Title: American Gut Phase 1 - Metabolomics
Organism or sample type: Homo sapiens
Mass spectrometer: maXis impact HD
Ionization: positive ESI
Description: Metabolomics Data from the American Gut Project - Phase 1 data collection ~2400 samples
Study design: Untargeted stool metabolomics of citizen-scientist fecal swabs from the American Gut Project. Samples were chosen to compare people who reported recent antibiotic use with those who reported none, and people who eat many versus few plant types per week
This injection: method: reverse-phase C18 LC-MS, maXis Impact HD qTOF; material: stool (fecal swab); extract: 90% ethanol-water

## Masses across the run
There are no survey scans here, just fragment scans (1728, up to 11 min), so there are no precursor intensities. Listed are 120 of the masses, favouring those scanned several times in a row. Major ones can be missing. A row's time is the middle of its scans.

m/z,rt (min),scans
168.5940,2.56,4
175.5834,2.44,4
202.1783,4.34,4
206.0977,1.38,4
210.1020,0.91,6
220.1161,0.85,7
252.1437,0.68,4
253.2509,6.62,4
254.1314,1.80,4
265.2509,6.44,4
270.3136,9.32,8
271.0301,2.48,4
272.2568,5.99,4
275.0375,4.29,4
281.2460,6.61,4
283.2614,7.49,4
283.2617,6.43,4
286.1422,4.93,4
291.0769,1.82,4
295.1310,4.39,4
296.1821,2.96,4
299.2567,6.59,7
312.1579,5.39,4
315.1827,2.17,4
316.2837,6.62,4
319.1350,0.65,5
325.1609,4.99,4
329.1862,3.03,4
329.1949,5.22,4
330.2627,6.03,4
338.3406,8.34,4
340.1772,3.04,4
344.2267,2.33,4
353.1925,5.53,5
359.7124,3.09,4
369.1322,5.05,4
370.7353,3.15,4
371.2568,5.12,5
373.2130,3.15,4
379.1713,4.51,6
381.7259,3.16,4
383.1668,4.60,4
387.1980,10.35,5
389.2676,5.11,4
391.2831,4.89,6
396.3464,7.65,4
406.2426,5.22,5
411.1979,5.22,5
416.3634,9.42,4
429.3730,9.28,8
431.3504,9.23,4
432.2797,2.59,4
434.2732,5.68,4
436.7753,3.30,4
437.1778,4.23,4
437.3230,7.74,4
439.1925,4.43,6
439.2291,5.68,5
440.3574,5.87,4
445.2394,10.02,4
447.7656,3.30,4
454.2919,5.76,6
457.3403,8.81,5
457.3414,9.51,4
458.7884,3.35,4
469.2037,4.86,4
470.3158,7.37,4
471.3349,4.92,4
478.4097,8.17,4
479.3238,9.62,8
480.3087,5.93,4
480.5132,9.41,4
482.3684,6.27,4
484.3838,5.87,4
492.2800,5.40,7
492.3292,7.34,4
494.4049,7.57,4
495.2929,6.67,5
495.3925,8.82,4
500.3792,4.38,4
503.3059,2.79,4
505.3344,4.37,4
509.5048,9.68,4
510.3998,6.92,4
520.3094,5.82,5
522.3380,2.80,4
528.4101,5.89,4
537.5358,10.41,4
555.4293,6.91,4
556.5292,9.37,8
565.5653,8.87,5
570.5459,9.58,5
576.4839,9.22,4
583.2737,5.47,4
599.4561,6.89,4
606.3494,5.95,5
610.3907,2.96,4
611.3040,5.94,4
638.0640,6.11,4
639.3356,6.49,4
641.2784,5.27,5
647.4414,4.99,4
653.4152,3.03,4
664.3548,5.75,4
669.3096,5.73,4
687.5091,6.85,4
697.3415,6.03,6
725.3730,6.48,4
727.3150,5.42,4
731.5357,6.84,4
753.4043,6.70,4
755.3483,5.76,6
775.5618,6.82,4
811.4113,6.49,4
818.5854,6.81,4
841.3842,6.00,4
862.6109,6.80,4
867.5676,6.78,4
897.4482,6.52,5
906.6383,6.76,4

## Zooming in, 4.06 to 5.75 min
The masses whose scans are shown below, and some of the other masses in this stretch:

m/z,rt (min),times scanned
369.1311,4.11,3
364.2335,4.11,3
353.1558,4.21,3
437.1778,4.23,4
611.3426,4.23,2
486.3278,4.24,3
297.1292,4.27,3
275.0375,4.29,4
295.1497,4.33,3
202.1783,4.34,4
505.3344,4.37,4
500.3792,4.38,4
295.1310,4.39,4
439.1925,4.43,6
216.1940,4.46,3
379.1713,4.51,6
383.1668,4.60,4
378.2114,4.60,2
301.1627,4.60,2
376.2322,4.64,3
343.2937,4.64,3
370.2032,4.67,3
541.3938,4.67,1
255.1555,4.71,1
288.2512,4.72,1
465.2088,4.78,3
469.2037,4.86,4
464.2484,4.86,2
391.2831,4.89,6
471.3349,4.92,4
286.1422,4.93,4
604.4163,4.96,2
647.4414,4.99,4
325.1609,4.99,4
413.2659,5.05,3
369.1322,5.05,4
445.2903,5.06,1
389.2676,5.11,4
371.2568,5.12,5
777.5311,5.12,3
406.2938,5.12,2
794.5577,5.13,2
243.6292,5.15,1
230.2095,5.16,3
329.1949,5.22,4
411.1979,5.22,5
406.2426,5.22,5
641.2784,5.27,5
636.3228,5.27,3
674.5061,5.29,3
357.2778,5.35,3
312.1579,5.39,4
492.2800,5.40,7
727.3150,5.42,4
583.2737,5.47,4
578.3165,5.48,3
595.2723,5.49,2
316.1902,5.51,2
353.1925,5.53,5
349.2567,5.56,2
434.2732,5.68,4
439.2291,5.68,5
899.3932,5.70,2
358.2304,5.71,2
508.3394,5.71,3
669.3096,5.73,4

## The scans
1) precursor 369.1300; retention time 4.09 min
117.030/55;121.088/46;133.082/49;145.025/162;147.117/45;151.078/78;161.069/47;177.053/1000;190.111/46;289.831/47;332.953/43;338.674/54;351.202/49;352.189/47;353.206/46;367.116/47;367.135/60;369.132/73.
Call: Best ion formula, uncertain: C19H22NaO6+. A better scan would help confirm this. (p = 0.77).
Assigned peaks:
117.030 = C6H6NaO+
145.025 = C7H6NaO2+
147.117 = C11H15+
177.053 = C8H10NaO3+
369.132 = C19H22NaO6+ precursor

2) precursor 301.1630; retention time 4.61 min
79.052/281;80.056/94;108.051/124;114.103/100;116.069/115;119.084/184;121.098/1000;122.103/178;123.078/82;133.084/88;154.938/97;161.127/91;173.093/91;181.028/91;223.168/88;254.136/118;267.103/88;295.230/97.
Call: The ion is C15H25O6+. A better scan would help confirm this. Some main peaks are unassigned, so the spectrum may be mixed.

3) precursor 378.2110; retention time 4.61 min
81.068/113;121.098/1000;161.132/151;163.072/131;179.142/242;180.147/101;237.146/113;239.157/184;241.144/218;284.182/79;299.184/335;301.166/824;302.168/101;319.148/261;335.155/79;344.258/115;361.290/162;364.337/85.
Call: The ion is C17H32NO8+. A better scan would help confirm this. Some main peaks are unassigned, so the spectrum may be mixed.

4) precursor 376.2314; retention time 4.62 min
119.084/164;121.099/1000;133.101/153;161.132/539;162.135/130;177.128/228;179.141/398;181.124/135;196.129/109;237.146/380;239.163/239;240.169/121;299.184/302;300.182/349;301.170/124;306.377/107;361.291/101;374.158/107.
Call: The ion is C18H34NO7+. A better scan would help confirm this.

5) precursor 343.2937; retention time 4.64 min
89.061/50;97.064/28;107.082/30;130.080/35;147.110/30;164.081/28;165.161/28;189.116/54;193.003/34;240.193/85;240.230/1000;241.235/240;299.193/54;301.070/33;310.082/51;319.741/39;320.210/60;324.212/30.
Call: The ion is C19H39N2O3+. A better scan would help confirm this.

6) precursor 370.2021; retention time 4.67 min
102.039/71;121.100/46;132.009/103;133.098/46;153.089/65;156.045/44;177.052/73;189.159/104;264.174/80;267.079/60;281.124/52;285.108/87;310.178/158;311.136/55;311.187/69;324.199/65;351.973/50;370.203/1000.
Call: Best ion formula, uncertain: C22H28NO4+.

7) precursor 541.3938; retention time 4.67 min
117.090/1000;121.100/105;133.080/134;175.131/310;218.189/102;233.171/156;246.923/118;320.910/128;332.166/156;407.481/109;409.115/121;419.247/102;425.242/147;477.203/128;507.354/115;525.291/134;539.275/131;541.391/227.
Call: Best ion formula, uncertain: C27H57O10+.

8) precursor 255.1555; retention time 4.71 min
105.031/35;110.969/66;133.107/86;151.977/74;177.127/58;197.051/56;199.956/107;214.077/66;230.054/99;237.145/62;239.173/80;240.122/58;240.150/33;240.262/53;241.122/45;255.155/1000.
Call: Best ion formula, uncertain: C12H24NaO4+. A better scan would help confirm this.

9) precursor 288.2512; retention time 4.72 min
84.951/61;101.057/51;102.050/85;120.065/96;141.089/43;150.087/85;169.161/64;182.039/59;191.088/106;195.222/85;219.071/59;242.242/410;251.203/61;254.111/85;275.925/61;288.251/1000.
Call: The ion is C16H34NO3+. A better scan would help confirm this.

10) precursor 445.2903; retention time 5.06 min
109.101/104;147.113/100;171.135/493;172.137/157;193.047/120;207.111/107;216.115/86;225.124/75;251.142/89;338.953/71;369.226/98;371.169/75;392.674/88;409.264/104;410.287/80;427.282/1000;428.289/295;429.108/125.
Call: Fragments with one fitting formula: 109.101 C8H13+. No confident formula. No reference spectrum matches.

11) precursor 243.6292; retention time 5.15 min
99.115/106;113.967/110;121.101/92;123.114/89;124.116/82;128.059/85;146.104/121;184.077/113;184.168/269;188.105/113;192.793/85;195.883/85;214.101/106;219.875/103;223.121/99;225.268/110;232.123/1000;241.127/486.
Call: No confident formula. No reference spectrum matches.

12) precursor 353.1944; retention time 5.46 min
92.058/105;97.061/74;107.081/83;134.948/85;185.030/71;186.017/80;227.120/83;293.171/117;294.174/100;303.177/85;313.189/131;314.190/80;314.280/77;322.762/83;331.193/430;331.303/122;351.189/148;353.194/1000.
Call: Best ion formula, uncertain: C17H30NaO6+. A better scan would help confirm this.

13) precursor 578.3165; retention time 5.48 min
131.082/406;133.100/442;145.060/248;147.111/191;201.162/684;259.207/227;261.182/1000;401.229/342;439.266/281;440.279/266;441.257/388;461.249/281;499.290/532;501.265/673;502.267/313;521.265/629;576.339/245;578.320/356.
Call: Best ion formula, uncertain: C27H48NO12+. A better scan would help confirm this.

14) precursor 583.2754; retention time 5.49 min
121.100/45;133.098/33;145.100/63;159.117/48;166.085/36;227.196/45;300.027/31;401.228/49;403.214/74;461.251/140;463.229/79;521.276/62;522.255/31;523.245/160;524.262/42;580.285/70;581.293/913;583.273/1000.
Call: Best ion formula, uncertain: C27H44NaO12+. A better scan would help confirm this.

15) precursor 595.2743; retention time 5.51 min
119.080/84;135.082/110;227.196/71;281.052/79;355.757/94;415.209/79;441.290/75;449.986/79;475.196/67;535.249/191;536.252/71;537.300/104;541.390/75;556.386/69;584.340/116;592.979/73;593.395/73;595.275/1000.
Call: Best ion formula, uncertain: C28H44NaO12+. A better scan would help confirm this.

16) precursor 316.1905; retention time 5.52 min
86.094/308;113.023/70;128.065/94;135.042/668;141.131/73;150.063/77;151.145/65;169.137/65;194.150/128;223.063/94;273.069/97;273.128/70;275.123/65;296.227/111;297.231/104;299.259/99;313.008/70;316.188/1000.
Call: The ion is C19H26NO3+. Some main peaks are unassigned, so the spectrum may be mixed.

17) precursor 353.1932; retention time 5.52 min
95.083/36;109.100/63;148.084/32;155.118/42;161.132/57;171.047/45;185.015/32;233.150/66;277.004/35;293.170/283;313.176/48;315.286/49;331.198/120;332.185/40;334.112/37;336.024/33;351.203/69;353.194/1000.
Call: Best ion formula, uncertain: C17H30NaO6+.

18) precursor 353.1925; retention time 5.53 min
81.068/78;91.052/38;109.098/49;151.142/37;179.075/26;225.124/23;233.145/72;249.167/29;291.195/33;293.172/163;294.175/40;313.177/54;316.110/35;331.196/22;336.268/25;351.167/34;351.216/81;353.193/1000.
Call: Best ion formula, uncertain: C17H30NaO6+.

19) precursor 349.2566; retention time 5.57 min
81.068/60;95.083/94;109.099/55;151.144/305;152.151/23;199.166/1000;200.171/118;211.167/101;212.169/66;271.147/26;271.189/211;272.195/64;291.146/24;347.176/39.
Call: Best ion formula, uncertain: C18H37O6+. A better scan would help confirm this. Some main peaks are unassigned, so the spectrum may be mixed.

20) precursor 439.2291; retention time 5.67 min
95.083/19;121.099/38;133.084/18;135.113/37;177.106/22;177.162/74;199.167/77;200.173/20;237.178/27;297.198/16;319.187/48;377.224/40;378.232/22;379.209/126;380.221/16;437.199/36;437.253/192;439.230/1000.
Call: Best ion formula, uncertain: C21H36NaO8+. A better scan would help confirm this.

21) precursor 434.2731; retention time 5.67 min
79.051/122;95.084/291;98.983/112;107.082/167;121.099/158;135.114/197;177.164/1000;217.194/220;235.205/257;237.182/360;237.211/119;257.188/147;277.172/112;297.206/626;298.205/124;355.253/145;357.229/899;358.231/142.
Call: The ion is C21H40NO8+. A better scan would help confirm this.

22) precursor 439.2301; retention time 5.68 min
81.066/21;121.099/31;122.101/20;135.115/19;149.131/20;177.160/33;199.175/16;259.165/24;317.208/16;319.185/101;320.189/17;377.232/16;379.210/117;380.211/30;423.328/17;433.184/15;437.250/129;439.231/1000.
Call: Best ion formula, uncertain: C21H36NaO8+. A better scan would help confirm this.

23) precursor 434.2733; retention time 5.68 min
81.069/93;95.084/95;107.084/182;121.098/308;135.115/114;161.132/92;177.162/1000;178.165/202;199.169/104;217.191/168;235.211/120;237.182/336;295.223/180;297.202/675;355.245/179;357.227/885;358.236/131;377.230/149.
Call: Best ion formula, uncertain: C21H40NO8+. A better scan would help confirm this. Some main peaks are unassigned, so the spectrum may be mixed.

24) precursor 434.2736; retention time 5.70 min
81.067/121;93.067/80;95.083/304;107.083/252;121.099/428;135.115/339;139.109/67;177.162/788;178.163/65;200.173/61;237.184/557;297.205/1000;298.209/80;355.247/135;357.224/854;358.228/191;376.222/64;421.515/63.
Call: The ion is C21H40NO8+. A better scan would help confirm this.

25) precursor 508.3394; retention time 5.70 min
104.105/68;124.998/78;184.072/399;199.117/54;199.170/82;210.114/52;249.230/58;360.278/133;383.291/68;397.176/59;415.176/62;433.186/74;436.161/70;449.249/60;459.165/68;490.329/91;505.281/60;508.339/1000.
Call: Tentatively the lipid LPC 17:1 (C25H50NO7P, [M+H]+).

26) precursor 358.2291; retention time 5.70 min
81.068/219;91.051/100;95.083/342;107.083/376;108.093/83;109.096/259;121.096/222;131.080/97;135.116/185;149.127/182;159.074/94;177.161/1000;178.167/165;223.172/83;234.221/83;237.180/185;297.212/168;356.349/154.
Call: Best ion formula, uncertain: C21H32N3S+. A better scan would help confirm this. Some main peaks are unassigned, so the spectrum may be mixed.

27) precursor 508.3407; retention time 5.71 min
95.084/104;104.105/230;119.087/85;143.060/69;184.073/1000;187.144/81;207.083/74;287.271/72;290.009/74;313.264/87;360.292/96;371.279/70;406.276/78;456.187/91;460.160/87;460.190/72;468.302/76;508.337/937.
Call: Tentatively the lipid LPC 17:1 (C25H50NO7P, [M+H]+). (p = 0.62).
Assigned peaks:
184.073 = C5H15NO4P+
508.337 = C25H51NO7P+ precursor

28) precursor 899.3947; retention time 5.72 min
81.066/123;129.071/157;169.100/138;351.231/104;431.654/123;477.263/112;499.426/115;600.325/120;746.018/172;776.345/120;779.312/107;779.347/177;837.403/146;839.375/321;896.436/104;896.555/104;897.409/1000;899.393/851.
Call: Losses from the precursor: C2H4O2 to 839.375. Fragments with one fitting formula: 169.100 C13H13+. No confident formula. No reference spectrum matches.

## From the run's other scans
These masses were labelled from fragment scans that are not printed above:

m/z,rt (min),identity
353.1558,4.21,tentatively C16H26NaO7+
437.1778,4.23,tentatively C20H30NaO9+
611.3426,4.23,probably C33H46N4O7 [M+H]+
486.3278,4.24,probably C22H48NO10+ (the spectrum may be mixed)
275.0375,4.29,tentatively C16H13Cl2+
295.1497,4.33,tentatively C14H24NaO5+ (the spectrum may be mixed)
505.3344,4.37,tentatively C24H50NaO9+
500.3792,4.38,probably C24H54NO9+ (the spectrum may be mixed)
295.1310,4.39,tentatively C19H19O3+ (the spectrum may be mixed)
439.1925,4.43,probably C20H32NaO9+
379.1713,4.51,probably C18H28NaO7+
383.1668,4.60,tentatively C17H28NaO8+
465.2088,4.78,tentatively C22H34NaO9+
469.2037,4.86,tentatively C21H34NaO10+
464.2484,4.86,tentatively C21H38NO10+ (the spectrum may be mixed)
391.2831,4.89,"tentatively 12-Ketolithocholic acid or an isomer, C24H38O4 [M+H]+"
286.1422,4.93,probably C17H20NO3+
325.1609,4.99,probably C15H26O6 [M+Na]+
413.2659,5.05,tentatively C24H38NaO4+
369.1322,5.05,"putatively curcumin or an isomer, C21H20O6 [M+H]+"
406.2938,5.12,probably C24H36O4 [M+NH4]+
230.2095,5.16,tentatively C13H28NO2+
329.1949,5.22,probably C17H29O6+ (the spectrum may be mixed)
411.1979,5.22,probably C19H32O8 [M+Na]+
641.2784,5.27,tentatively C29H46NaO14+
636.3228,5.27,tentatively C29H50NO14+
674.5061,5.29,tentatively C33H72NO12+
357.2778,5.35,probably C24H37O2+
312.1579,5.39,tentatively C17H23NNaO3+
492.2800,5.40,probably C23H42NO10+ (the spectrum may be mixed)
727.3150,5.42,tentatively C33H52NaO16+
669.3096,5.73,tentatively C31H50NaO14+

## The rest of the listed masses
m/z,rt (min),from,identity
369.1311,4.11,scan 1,tentatively C19H22NaO6+
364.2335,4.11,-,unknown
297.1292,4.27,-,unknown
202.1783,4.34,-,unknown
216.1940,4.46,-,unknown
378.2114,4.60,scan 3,probably C17H32NO8+ (the spectrum may be mixed)
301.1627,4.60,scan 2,probably C15H25O6+ (the spectrum may be mixed)
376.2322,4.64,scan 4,probably C18H34NO7+
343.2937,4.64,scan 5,probably C19H39N2O3+
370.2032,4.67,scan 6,tentatively C22H28NO4+
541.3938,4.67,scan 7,tentatively C27H57O10+
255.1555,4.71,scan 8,tentatively C12H24NaO4+
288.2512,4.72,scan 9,probably C16H34NO3+
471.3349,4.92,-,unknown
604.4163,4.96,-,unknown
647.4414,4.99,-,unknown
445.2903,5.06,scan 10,unknown
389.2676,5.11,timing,probably [M+H]+ of the molecule that gives 406.2938 (C24H36O4)
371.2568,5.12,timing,probably [M+H-H2O]+ of the molecule that gives 406.2938 (C24H36O4)
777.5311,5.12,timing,probably [2M+H]+ of the molecule that gives 406.2938 (C24H36O4)
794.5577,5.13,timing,probably [2M+NH4]+ of the molecule that gives 406.2938 (C24H36O4)
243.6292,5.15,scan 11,unknown
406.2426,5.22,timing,probably [M+NH4]+ of the molecule that gives 411.1979 (C19H32O8)
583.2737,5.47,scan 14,tentatively C27H44NaO12+
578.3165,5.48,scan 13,tentatively C27H48NO12+
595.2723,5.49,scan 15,tentatively C28H44NaO12+
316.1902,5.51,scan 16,probably C19H26NO3+ (the spectrum may be mixed)
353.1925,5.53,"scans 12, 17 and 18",tentatively C17H30NaO6+
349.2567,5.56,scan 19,tentatively C18H37O6+ (the spectrum may be mixed)
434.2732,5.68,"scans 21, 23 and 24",probably C21H40NO8+
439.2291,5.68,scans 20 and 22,tentatively C21H36NaO8+
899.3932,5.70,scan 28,unknown
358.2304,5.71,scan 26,tentatively C21H32N3S+ (the spectrum may be mixed)
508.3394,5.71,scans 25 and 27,"tentatively LPC 17:1, C25H50NO7P [M+H]+"

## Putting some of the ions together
- At 5.12 min, 5 masses probably come from one molecule, C24H36O4: 406.2938 [M+NH4]+, 389.2676 [M+H]+, 371.2568 [M+H-H2O]+, 777.5311 [2M+H]+ and 794.5577 [2M+NH4]+.
- At 5.22 min, 2 masses probably come from one molecule, C19H32O8: 411.1979 [M+Na]+ and 406.2426 [M+NH4]+.